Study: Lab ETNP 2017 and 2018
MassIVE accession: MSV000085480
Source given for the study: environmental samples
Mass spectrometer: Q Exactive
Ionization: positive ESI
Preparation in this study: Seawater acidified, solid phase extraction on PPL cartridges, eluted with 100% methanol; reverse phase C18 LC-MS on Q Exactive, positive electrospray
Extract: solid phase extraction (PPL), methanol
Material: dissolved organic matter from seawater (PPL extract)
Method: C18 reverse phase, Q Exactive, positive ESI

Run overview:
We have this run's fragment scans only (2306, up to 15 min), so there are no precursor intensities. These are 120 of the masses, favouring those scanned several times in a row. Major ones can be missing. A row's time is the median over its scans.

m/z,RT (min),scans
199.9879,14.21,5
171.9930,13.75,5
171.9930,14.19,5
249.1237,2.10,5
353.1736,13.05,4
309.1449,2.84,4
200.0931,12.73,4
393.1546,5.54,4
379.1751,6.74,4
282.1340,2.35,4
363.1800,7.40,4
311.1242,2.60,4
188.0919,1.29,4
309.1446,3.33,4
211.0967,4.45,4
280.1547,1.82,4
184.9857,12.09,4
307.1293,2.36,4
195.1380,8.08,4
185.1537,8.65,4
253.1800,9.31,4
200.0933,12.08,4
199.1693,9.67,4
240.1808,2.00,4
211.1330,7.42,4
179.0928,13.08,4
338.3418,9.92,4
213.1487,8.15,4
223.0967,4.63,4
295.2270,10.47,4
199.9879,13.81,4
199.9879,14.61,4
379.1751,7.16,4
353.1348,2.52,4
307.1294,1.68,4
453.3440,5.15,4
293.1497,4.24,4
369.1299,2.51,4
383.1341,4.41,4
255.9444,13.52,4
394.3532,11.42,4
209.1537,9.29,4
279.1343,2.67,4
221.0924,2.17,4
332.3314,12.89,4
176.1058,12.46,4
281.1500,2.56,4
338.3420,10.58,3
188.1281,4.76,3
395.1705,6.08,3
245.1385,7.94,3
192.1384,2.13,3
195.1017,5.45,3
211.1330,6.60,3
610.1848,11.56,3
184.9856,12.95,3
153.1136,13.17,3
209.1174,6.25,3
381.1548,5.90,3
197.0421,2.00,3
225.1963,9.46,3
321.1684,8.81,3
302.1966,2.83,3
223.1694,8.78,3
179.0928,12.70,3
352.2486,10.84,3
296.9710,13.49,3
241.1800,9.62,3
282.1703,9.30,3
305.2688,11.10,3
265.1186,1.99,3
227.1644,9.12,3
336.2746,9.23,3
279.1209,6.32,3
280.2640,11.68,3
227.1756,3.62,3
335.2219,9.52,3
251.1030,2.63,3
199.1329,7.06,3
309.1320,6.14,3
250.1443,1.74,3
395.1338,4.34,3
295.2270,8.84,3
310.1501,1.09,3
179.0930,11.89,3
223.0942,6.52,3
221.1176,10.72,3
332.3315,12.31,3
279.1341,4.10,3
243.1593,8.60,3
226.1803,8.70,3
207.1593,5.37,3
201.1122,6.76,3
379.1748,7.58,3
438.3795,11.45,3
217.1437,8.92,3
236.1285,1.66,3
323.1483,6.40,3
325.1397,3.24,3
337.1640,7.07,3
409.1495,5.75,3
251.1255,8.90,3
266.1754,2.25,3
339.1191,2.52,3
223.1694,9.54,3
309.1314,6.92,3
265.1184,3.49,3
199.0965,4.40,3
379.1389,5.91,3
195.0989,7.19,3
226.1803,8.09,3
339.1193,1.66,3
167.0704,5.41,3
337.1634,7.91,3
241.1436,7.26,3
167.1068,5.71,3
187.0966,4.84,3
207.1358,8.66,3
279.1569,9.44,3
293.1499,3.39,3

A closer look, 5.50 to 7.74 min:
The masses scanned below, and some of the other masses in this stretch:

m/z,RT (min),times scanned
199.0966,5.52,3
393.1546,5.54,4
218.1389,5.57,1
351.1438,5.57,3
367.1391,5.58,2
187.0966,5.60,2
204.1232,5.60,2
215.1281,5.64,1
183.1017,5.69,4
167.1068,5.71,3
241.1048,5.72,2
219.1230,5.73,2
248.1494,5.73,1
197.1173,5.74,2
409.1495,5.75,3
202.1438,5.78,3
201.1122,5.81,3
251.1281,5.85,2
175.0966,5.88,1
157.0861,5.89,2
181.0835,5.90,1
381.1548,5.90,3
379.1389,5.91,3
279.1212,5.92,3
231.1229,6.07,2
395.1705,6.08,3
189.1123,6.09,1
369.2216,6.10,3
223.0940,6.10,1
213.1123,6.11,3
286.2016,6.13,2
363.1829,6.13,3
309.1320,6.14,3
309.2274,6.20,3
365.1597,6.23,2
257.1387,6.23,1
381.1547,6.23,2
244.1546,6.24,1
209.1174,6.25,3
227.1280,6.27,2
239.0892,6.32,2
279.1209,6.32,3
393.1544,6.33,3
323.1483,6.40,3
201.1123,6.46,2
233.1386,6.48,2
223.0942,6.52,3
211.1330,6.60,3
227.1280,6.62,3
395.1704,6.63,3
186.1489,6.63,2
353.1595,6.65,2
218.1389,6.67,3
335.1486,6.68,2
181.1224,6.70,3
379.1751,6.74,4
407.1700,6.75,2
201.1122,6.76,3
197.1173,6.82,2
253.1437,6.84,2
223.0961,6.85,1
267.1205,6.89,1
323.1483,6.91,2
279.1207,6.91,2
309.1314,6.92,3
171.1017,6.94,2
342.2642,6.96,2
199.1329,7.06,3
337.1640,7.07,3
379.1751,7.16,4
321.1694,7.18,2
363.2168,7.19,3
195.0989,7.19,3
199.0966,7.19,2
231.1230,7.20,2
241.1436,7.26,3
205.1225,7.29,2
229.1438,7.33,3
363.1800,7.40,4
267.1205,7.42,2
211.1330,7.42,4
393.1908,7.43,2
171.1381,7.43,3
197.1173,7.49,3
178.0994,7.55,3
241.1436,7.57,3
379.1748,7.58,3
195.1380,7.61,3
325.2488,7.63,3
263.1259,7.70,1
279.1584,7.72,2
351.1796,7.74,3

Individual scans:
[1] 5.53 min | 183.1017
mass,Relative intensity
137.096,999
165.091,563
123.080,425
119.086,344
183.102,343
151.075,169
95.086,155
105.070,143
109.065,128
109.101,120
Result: Level 3: related to the [M+H]+ ion of 3,4-Dimethyl-5-pentyl-2-furanpropanoic acid, CCCCCc1oc(CCC(=O)O)c(C)c1C, with -C4H8 (-56.0626 Da). 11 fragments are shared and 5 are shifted. Ion C10H15O3+, neutral C10H14O3. Treat the relationship as a lead only.
Assigned peaks: m/z 95.086 C7H11+ loss of C3H4O3; m/z 105.070 C8H9+ loss of C2H6O3; m/z 109.065 C7H9O+ loss of C3H6O2; m/z 109.101 C8H13+ loss of C2H2O3; m/z 119.086 C9H11+ loss of CH2O2 + H2O; m/z 123.080 C8H11O+ loss of C2H4O2; m/z 137.096 C9H13O+ loss of CH2O2; m/z 151.075 C9H11O2+ loss of CH4O; m/z 165.091 C10H13O2+ loss of H2O; m/z 183.102 C10H15O3+ precursor

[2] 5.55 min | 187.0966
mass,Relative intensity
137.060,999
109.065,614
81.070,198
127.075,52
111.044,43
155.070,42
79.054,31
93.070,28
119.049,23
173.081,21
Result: The ion is C9H15O4+. Estimated probability 1.00.
Assigned peaks: m/z 81.070 C6H9+; m/z 109.065 C7H9O+ loss of C2H6O3; m/z 111.044 C6H7O2+ loss of C3H8O2; m/z 127.075 C7H11O2+ loss of C2H4O2; m/z 137.060 C8H9O2+; m/z 155.070 C8H11O3+ loss of CH4O

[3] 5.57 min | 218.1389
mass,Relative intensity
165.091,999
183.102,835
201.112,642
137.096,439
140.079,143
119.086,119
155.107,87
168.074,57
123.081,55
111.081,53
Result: The ion is C10H20NO4+. Estimated probability 1.00.
Assigned peaks: m/z 111.081 C7H11O+; m/z 119.086 C9H11+; m/z 123.081 C8H11O+; m/z 137.096 C9H13O+; m/z 155.107 C9H15O2+ loss of CH5NO2; m/z 165.091 C10H13O2+ loss of 2 H2O + NH3; m/z 183.102 C10H15O3+ loss of H2O + NH3; m/z 201.112 C10H17O4+ loss of NH3

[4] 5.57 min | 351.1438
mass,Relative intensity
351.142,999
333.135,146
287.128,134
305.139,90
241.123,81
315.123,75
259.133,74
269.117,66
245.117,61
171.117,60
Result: Likely formula C18H22O7 ([M+H]+, ion C18H23O7+). Estimated probability 0.92.
Assigned peaks: m/z 171.117 C13H15+; m/z 241.123 C16H17O2+; m/z 245.117 C15H17O3+; m/z 259.133 C16H19O3+ loss of C2H4O4; m/z 269.117 C17H17O3+; m/z 287.128 C17H19O4+ loss of CH2O2 + H2O; m/z 305.139 C17H21O5+ loss of CH2O2; m/z 315.123 C18H19O5+ loss of 2 H2O; m/z 333.135 C18H21O6+ loss of H2O; m/z 351.142 C18H23O7+ precursor

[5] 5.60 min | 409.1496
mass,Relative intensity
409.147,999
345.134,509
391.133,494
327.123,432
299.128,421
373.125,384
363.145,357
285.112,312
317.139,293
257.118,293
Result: Likely formula C20H24O9 ([M+H]+, ion C20H25O9+). Estimated probability 0.94.
Assigned peaks: m/z 257.118 C16H17O3+; m/z 285.112 C17H17O4+; m/z 299.128 C18H19O4+; m/z 317.139 C18H21O5+ loss of C2H4O4; m/z 327.123 C19H19O5+; m/z 345.134 C19H21O6+ loss of CH2O2 + H2O; m/z 363.145 C19H23O7+ loss of CH2O2; m/z 409.147 C20H25O9+ precursor

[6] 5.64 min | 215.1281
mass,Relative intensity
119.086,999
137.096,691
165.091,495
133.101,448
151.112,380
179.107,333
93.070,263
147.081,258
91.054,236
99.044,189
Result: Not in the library, but it fragments like 12-hydroxyjasmonic acid (O=C(O)CC1CCC(=O)C1CC=CCCO) offset by -12.0000 = -C. 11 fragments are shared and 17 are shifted. Ion C11H19O4+, neutral C11H18O4. The link is tentative.
Assigned peaks: m/z 91.054 C7H7+; m/z 93.070 C7H9+; m/z 99.044 C5H7O2+; m/z 119.086 C9H11+; m/z 133.101 C10H13+; m/z 137.096 C9H13O+ loss of C2H6O3; m/z 147.081 C10H11O+; m/z 151.112 C10H15O+ loss of CH2O2 + H2O; m/z 165.091 C10H13O2+; m/z 179.107 C11H15O2+ loss of 2 H2O

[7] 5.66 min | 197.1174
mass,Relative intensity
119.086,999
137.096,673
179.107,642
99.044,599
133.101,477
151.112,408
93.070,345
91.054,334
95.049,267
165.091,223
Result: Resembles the [M+H]+ spectrum of Methyl jasmonate (CCC=CCC1C(=O)CCC1CC(=O)OC, m/z 225.1485); the precursor differs by -C2H4. 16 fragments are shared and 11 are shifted. Likely C11H16O3, observed as [M+H]+. Treat the relationship as a lead only.
Assigned peaks: m/z 91.054 C7H7+; m/z 93.070 C7H9+; m/z 95.049 C6H7O+; m/z 119.086 C9H11+ loss of C2H6O3; m/z 133.101 C10H13+ loss of CH2O2 + H2O; m/z 137.096 C9H13O+ loss of C2H4O2; m/z 151.112 C10H15O+ loss of CH2O2; m/z 165.091 C10H13O2+ loss of CH4O; m/z 179.107 C11H15O2+ loss of H2O

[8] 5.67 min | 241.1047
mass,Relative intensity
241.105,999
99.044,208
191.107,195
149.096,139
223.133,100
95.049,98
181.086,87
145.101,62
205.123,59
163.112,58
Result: Tentative composition C10H18NaO5+. Another ion of the same compound would help confirm this. Estimated probability 0.88.
Assigned peaks: m/z 95.049 C6H7O+; m/z 99.044 C5H7O2+; m/z 149.096 C10H13O+; m/z 181.086 C10H13O3+; m/z 241.105 C10H18NaO5+ precursor

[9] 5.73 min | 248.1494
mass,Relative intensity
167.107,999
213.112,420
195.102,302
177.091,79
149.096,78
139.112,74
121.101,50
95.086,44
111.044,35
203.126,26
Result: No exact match. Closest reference: 4-Oxododecanedioic acid, O=C(O)CCCCCCCC(=O)CCC(=O)O ([M+NH4]+ 262.1649), shifted by -14.0157 (-CH2). (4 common, 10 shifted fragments) Ion C11H22NO5+, neutral C11H18O5. The link is tentative.
Assigned peaks: m/z 95.086 C7H11+; m/z 111.044 C6H7O2+; m/z 121.101 C9H13+; m/z 139.112 C9H15O+; m/z 149.096 C10H13O+; m/z 167.107 C10H15O2+; m/z 177.091 C11H13O2+; m/z 195.102 C11H15O3+ loss of 2 H2O + NH3; m/z 213.112 C11H17O4+ loss of H2O + NH3

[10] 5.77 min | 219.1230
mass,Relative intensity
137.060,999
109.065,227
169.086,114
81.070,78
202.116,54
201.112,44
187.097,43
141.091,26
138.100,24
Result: Likely formula C10H18O5 ([M+H]+, ion C10H19O5+). Estimated probability 0.99.
Assigned peaks: m/z 81.070 C6H9+; m/z 109.065 C7H9O+; m/z 137.060 C8H9O2+; m/z 169.086 C9H13O3+; m/z 187.097 C9H15O4+ loss of CH4O; m/z 201.112 C10H17O4+ loss of H2O

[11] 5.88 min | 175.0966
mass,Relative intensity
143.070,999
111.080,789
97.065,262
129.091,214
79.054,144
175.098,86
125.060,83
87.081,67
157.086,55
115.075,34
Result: The ion is C8H15O4+. Estimated probability 1.00.
Assigned peaks: m/z 79.054 C6H7+; m/z 87.081 C5H11O+ loss of C3H4O3; m/z 97.065 C6H9O+ loss of C2H6O3; m/z 111.080 C7H11O+ loss of CH2O2 + H2O; m/z 125.060 C7H9O2+; m/z 129.091 C7H13O2+ loss of CH2O2; m/z 143.070 C7H11O3+ loss of CH4O; m/z 157.086 C8H13O3+ loss of H2O; m/z 175.098 C8H15O4+ precursor

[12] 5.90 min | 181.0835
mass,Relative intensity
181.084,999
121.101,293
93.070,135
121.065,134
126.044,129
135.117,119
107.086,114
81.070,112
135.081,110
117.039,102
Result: Tentative composition C8H14NaO3+. Estimated probability 0.87.
Assigned peaks: m/z 81.070 C6H9+; m/z 93.070 C7H9+; m/z 107.086 C8H11+; m/z 121.065 C8H9O+; m/z 181.084 C8H14NaO3+ precursor

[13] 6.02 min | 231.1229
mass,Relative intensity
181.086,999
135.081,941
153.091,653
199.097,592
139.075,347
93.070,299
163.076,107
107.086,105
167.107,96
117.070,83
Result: Likely formula C11H18O5 ([M+H]+, ion C11H19O5+). Estimated probability 0.98.
Assigned peaks: m/z 93.070 C7H9+; m/z 107.086 C8H11+; m/z 117.070 C9H9+; m/z 135.081 C9H11O+; m/z 139.075 C8H11O2+ loss of C3H8O3; m/z 153.091 C9H13O2+ loss of C2H6O3; m/z 163.076 C10H11O2+; m/z 167.107 C10H15O2+ loss of CH2O2 + H2O; m/z 181.086 C10H13O3+; m/z 199.097 C10H15O4+ loss of CH4O

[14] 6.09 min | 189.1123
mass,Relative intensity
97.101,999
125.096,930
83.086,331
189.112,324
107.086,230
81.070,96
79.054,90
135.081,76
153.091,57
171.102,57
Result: C9H16O4, seen as [M+H]+. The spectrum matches Azelaic acid, O=C(O)CCCCCCCC(=O)O (MSI level 2). In shorthand, FA 9:1;O2. (Lipids and lipid-like molecules / Fatty Acyls).
Assigned peaks: m/z 79.054 C6H7+; m/z 81.070 C6H9+; m/z 83.086 C6H11+; m/z 97.101 C7H13+ loss of C2H4O4; m/z 107.086 C8H11+; m/z 125.096 C8H13O+ loss of CH2O2 + H2O; m/z 135.081 C9H11O+ loss of 3 H2O; m/z 153.091 C9H13O2+ loss of 2 H2O; m/z 171.102 C9H15O3+ loss of H2O; m/z 189.112 C9H17O4+ precursor

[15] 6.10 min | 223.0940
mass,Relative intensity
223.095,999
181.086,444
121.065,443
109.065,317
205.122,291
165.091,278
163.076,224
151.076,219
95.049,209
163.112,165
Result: Likely formula C10H16O4 ([M+Na]+, ion C10H16NaO4+). Estimated probability 0.76.
Assigned peaks: m/z 95.049 C6H7O+; m/z 109.065 C7H9O+; m/z 121.065 C8H9O+; m/z 151.076 C9H11O2+; m/z 163.076 C10H11O2+; m/z 165.091 C10H13O2+; m/z 181.086 C10H13O3+; m/z 223.095 C10H16NaO4+ precursor

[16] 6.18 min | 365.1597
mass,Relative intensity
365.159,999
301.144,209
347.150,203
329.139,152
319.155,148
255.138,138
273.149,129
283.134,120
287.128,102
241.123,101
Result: Likely formula C19H24O7 ([M+H]+, ion C19H25O7+). Estimated probability 0.91.
Assigned peaks: m/z 241.123 C16H17O2+; m/z 255.138 C17H19O2+; m/z 273.149 C17H21O3+ loss of C2H4O4; m/z 283.134 C18H19O3+; m/z 287.128 C17H19O4+ loss of C2H6O3; m/z 301.144 C18H21O4+ loss of CH2O2 + H2O; m/z 319.155 C18H23O5+ loss of CH2O2; m/z 329.139 C19H21O5+ loss of 2 H2O; m/z 347.150 C19H23O6+ loss of H2O; m/z 365.159 C19H25O7+ precursor

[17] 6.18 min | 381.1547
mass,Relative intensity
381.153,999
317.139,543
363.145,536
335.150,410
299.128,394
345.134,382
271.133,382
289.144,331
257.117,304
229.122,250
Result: Likely formula C19H24O8 ([M+H]+, ion C19H25O8+). Estimated probability 0.95.
Assigned peaks: m/z 229.122 C15H17O2+; m/z 257.117 C16H17O3+; m/z 271.133 C17H19O3+; m/z 289.144 C17H21O4+ loss of C2H4O4; m/z 299.128 C18H19O4+; m/z 317.139 C18H21O5+ loss of CH2O2 + H2O; m/z 335.150 C18H23O6+ loss of CH2O2; m/z 345.134 C19H21O6+ loss of 2 H2O; m/z 363.145 C19H23O7+ loss of H2O; m/z 381.153 C19H25O8+ precursor

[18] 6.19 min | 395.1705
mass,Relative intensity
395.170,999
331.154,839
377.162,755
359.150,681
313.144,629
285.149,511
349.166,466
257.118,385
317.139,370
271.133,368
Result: Likely formula C20H26O8 ([M+H]+, ion C20H27O8+). Estimated probability 0.95. Class: Prenol lipids.
Assigned peaks: m/z 257.118 C16H17O3+; m/z 271.133 C17H19O3+; m/z 285.149 C18H21O3+; m/z 313.144 C19H21O4+; m/z 317.139 C18H21O5+ loss of C2H6O3; m/z 331.154 C19H23O5+ loss of CH2O2 + H2O; m/z 359.150 C20H23O6+ loss of 2 H2O; m/z 395.170 C20H27O8+ precursor

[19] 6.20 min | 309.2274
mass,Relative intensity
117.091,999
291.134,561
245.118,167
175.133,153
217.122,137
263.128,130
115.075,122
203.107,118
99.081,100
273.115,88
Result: Likely formula C15H32O6 ([M+H]+, ion C15H33O6+). Estimated probability 0.96.
Assigned peaks: m/z 99.081 C6H11O+; m/z 115.075 C6H11O2+; m/z 117.091 C6H13O2+; m/z 175.133 C9H19O3+

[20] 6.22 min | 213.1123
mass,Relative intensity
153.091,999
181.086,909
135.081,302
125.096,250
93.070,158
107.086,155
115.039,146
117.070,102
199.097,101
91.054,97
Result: The ion is C11H17O4+. Estimated probability 1.00.
Assigned peaks: m/z 91.054 C7H7+; m/z 93.070 C7H9+; m/z 107.086 C8H11+; m/z 115.039 C5H7O3+ loss of C6H10O; m/z 117.070 C9H9+; m/z 125.096 C8H13O+ loss of C3H4O3; m/z 135.081 C9H11O+ loss of C2H6O3; m/z 153.091 C9H13O2+ loss of C2H4O2; m/z 181.086 C10H13O3+ loss of CH4O; m/z 199.097 C10H15O4+ loss of CH2

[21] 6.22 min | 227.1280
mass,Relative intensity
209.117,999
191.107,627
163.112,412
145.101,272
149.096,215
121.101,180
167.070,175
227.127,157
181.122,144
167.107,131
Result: The ion is C12H19O4+. Estimated probability 1.00.
Assigned peaks: m/z 121.101 C9H13+; m/z 145.101 C11H13+; m/z 149.096 C10H13O+ loss of C2H6O3; m/z 163.112 C11H15O+ loss of CH2O2 + H2O; m/z 167.070 C9H11O3+ loss of C3H8O; m/z 167.107 C10H15O2+ loss of C2H4O2; m/z 181.122 C11H17O2+ loss of CH2O2; m/z 191.107 C12H15O2+ loss of 2 H2O; m/z 209.117 C12H17O3+ loss of H2O; m/z 227.127 C12H19O4+ precursor

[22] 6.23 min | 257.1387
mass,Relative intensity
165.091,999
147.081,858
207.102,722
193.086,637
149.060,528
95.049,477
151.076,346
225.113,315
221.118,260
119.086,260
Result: Likely formula C13H20O5 ([M+H]+, ion C13H21O5+). Estimated probability 0.81.
Assigned peaks: m/z 95.049 C6H7O+; m/z 119.086 C9H11+; m/z 147.081 C10H11O+; m/z 151.076 C9H11O2+; m/z 165.091 C10H13O2+ loss of C3H8O3; m/z 193.086 C11H13O3+; m/z 207.102 C12H15O3+; m/z 221.118 C13H17O3+ loss of 2 H2O; m/z 225.113 C12H17O4+ loss of CH4O

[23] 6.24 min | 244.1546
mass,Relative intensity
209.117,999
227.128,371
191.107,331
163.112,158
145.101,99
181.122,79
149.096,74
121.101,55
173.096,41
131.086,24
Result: The ion is C12H22NO4+. Estimated probability 1.00.
Assigned peaks: m/z 121.101 C9H13+; m/z 145.101 C11H13+; m/z 149.096 C10H13O+; m/z 163.112 C11H15O+; m/z 173.096 C12H13O+; m/z 181.122 C11H17O2+ loss of CH5NO2; m/z 191.107 C12H15O2+ loss of 2 H2O + NH3; m/z 209.117 C12H17O3+ loss of H2O + NH3; m/z 227.128 C12H19O4+ loss of NH3

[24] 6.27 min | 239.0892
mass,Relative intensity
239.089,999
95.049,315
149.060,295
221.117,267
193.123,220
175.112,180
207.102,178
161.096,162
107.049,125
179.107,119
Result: Tentative composition C10H16NaO5+. Estimated probability 0.67.
Assigned peaks: m/z 95.049 C6H7O+; m/z 107.049 C7H7O+; m/z 149.060 C9H9O2+; m/z 239.089 C10H16NaO5+ precursor

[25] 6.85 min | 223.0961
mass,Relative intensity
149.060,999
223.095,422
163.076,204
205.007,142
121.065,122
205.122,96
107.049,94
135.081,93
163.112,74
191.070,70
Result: The ion is C12H15O4+. Estimated probability 1.00.
Assigned peaks: m/z 107.049 C7H7O+; m/z 121.065 C8H9O+; m/z 135.081 C9H11O+ loss of C3H4O3; m/z 149.060 C9H9O2+ loss of C3H6O2; m/z 163.076 C10H11O2+ loss of C2H4O2; m/z 191.070 C11H11O3+ loss of CH4O; m/z 223.095 C12H15O4+ precursor

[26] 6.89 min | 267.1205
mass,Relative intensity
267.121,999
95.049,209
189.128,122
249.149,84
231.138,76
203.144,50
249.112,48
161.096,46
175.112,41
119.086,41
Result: The ion is C12H20NaO5+. Another ion of the same compound would help confirm this. Estimated probability 0.98.
Assigned peaks: m/z 95.049 C6H7O+; m/z 119.086 C9H11+; m/z 161.096 C11H13O+; m/z 175.112 C12H15O+; m/z 267.121 C12H20NaO5+ precursor

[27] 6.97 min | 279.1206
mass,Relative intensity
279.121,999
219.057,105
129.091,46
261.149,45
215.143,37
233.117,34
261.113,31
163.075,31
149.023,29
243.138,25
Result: The ion is C13H20NaO5+. Another ion of the same compound would help confirm this. Estimated probability 0.97.
Assigned peaks: m/z 129.091 C7H13O2+; m/z 149.023 C8H5O3+; m/z 163.075 C10H11O2+; m/z 279.121 C13H20NaO5+ precursor

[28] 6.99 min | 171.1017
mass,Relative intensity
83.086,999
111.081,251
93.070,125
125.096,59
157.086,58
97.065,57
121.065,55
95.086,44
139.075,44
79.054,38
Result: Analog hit: Vanylglycol | COc1cc(C(O)CO)ccc1O | [M+H-H2O]+ | delta +4.0313 | +H4. 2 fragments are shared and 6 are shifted. That gives C9H15O3+. The scaffold is a hypothesis.
Assigned peaks: m/z 79.054 C6H7+ loss of C3H8O3; m/z 83.086 C6H11+ loss of C3H4O3; m/z 93.070 C7H9+ loss of C2H6O3; m/z 95.086 C7H11+ loss of C2H4O3; m/z 97.065 C6H9O+ loss of C3H6O2; m/z 111.081 C7H11O+ loss of C2H4O2; m/z 121.065 C8H9O+; m/z 125.096 C8H13O+ loss of CH2O2; m/z 139.075 C8H11O2+ loss of CH4O

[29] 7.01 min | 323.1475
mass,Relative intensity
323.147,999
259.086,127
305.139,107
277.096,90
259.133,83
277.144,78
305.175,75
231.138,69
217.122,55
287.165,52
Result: Tentative composition C15H24NaO6+. Another ion of the same compound would help confirm this. Estimated probability 0.73.
Assigned peaks: m/z 217.122 C14H17O2+; m/z 231.138 C15H19O2+; m/z 323.147 C15H24NaO6+ precursor

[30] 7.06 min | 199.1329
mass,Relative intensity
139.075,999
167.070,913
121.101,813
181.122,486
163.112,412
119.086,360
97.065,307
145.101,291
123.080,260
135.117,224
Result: Likely formula C11H18O3 ([M+H]+, ion C11H19O3+). Estimated probability 0.80.
Assigned peaks: m/z 97.065 C6H9O+; m/z 119.086 C9H11+; m/z 121.101 C9H13+ loss of C2H6O3; m/z 123.080 C8H11O+ loss of C3H8O2; m/z 135.117 C10H15+ loss of CH2O2 + H2O; m/z 139.075 C8H11O2+ loss of C3H8O; m/z 145.101 C11H13+ loss of 3 H2O; m/z 163.112 C11H15O+ loss of 2 H2O; m/z 181.122 C11H17O2+ loss of H2O

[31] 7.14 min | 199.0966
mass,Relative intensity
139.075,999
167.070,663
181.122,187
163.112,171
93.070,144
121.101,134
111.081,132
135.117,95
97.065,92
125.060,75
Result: Likely formula C10H14O4 ([M+H]+, ion C10H15O4+). Estimated probability 0.86.
Assigned peaks: m/z 93.070 C7H9+; m/z 97.065 C6H9O+; m/z 111.081 C7H11O+ loss of C3H4O3; m/z 121.101 C9H13+ loss of CH2O4; m/z 125.060 C7H9O2+ loss of C3H6O2; m/z 139.075 C8H11O2+ loss of C2H4O2; m/z 167.070 C9H11O3+ loss of CH4O

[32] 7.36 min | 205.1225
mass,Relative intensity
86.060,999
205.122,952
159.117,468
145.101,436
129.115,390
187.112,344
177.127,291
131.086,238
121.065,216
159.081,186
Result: The ion is C13H17O2+. Estimated probability 0.99.
Assigned peaks: m/z 121.065 C8H9O+ loss of C5H8O; m/z 131.086 C10H11+ loss of C3H6O2; m/z 145.101 C11H13+ loss of C2H4O2; m/z 159.081 C11H11O+ loss of C2H6O; m/z 159.117 C12H15+ loss of CH2O2; m/z 177.127 C12H17O+ loss of CO; m/z 187.112 C13H15O+ loss of H2O; m/z 205.122 C13H17O2+ precursor

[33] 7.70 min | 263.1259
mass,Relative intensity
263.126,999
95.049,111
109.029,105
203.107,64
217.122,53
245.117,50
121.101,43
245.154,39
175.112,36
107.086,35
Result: Tentative composition C13H20NaO4+. The call may need more than this one scan. Estimated probability 0.64.
Assigned peaks: m/z 95.049 C6H7O+; m/z 107.086 C8H11+; m/z 109.029 C6H5O2+; m/z 121.101 C9H13+; m/z 175.112 C12H15O+; m/z 203.107 C13H15O2+; m/z 263.126 C13H20NaO4+ precursor

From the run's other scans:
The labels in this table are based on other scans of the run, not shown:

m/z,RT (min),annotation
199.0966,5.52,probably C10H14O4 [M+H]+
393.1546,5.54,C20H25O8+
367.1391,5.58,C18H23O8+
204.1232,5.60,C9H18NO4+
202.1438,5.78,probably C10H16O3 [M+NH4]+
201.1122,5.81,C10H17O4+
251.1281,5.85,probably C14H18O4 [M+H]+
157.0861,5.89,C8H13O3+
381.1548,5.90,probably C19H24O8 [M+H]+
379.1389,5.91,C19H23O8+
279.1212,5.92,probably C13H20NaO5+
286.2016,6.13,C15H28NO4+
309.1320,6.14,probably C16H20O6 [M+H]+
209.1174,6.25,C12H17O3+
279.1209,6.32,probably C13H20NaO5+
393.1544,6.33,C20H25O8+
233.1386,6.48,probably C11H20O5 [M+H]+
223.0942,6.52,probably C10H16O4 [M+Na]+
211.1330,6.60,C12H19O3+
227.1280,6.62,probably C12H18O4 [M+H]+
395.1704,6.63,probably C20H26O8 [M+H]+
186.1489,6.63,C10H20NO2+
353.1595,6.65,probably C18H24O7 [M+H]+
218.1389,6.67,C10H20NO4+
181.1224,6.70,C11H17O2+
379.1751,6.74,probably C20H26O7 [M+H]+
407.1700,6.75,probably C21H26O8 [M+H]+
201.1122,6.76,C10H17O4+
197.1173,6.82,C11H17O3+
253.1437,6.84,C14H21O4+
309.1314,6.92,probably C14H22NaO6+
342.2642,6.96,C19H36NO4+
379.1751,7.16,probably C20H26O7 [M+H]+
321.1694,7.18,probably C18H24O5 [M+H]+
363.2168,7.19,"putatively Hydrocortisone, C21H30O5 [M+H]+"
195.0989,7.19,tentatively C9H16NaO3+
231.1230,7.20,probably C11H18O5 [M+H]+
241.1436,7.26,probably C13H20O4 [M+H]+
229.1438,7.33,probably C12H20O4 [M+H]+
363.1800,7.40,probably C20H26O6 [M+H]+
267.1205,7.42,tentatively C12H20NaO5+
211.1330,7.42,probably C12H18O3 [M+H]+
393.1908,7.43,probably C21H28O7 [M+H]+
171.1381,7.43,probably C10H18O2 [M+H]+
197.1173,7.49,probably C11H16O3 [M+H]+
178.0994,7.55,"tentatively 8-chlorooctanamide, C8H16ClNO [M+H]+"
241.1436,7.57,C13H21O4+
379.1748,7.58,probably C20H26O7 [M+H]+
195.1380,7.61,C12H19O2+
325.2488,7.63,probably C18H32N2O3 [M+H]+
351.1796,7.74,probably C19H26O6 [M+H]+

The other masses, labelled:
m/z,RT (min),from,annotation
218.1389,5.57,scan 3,C10H20NO4+
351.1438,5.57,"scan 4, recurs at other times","probably C18H22O7 [M+H]+ (perhaps background, or a peak's tail)"
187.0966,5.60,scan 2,C9H15O4+
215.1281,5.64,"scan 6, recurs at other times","C11H19O4+ (perhaps background, or a peak's tail)"
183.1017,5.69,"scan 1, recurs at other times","probably C10H14O3 [M+H]+ (perhaps background, or a peak's tail)"
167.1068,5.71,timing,probably [M+H-H2O]+ of the molecule that gives 202.1438 (C10H16O3)
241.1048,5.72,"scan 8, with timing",probably [M+Na]+ of the molecule that gives 219.1230 (C10H18O5)
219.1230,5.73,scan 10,probably C10H18O5 [M+H]+
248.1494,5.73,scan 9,probably C11H18O5 [M+NH4]+
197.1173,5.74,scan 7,probably C11H16O3 [M+H]+
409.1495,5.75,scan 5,probably C20H24O9 [M+H]+
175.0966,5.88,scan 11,C8H15O4+
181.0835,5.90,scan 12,tentatively C8H14NaO3+
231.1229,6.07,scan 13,probably C11H18O5 [M+H]+
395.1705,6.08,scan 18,probably C20H26O8 [M+H]+
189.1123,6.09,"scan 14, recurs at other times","putatively Azelaic acid, C9H16O4 [M+H]+ (perhaps background, or a peak's tail)"
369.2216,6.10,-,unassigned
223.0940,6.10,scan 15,probably C10H16O4 [M+Na]+
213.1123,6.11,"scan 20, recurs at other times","C11H17O4+ (perhaps background, or a peak's tail)"
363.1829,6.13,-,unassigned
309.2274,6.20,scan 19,probably C15H32O6 [M+H]+
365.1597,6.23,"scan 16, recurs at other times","probably C19H24O7 [M+H]+ (perhaps background, or a peak's tail)"
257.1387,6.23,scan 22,probably C13H20O5 [M+H]+
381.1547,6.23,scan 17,probably C19H24O8 [M+H]+
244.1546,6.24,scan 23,C12H22NO4+
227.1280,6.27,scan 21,C12H19O4+
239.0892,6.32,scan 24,tentatively C10H16NaO5+
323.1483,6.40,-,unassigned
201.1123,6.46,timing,probably [M+H]+ of the molecule that gives 223.0942 (C10H16O4)
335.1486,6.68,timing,probably [M+H-H2O]+ of the molecule that gives 353.1595 (C18H24O7)
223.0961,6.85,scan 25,C12H15O4+
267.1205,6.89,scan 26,probably C12H20NaO5+
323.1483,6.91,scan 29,tentatively C15H24NaO6+
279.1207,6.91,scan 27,probably C13H20NaO5+
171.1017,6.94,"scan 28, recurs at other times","C9H15O3+ (perhaps background, or a peak's tail)"
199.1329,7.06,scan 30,probably C11H18O3 [M+H]+
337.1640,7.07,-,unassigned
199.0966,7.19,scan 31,probably C10H14O4 [M+H]+
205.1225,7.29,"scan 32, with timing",probably [M+H-2H2O]+ of the molecule that gives 241.1436 (C13H20O4)
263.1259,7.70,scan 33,tentatively C13H20NaO4+
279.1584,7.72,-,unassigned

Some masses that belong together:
- At 5.73 min, 2 masses probably come from one molecule, C10H18O5: 219.1230 [M+H]+ and 241.1048 [M+Na]+.
- At 5.78 min, 2 masses probably come from one molecule, C10H16O3: 202.1438 [M+NH4]+ and 167.1068 [M+H-H2O]+.
- At 6.52 min, 2 masses probably come from one molecule, C10H16O4: 223.0942 [M+Na]+ and 201.1123 [M+H]+.
- At 6.65 min, 2 masses probably come from one molecule, C18H24O7: 353.1595 [M+H]+ and 335.1486 [M+H-H2O]+.
- At 7.26 min, 2 masses probably come from one molecule, C13H20O4: 241.1436 [M+H]+ and 205.1225 [M+H-2H2O]+.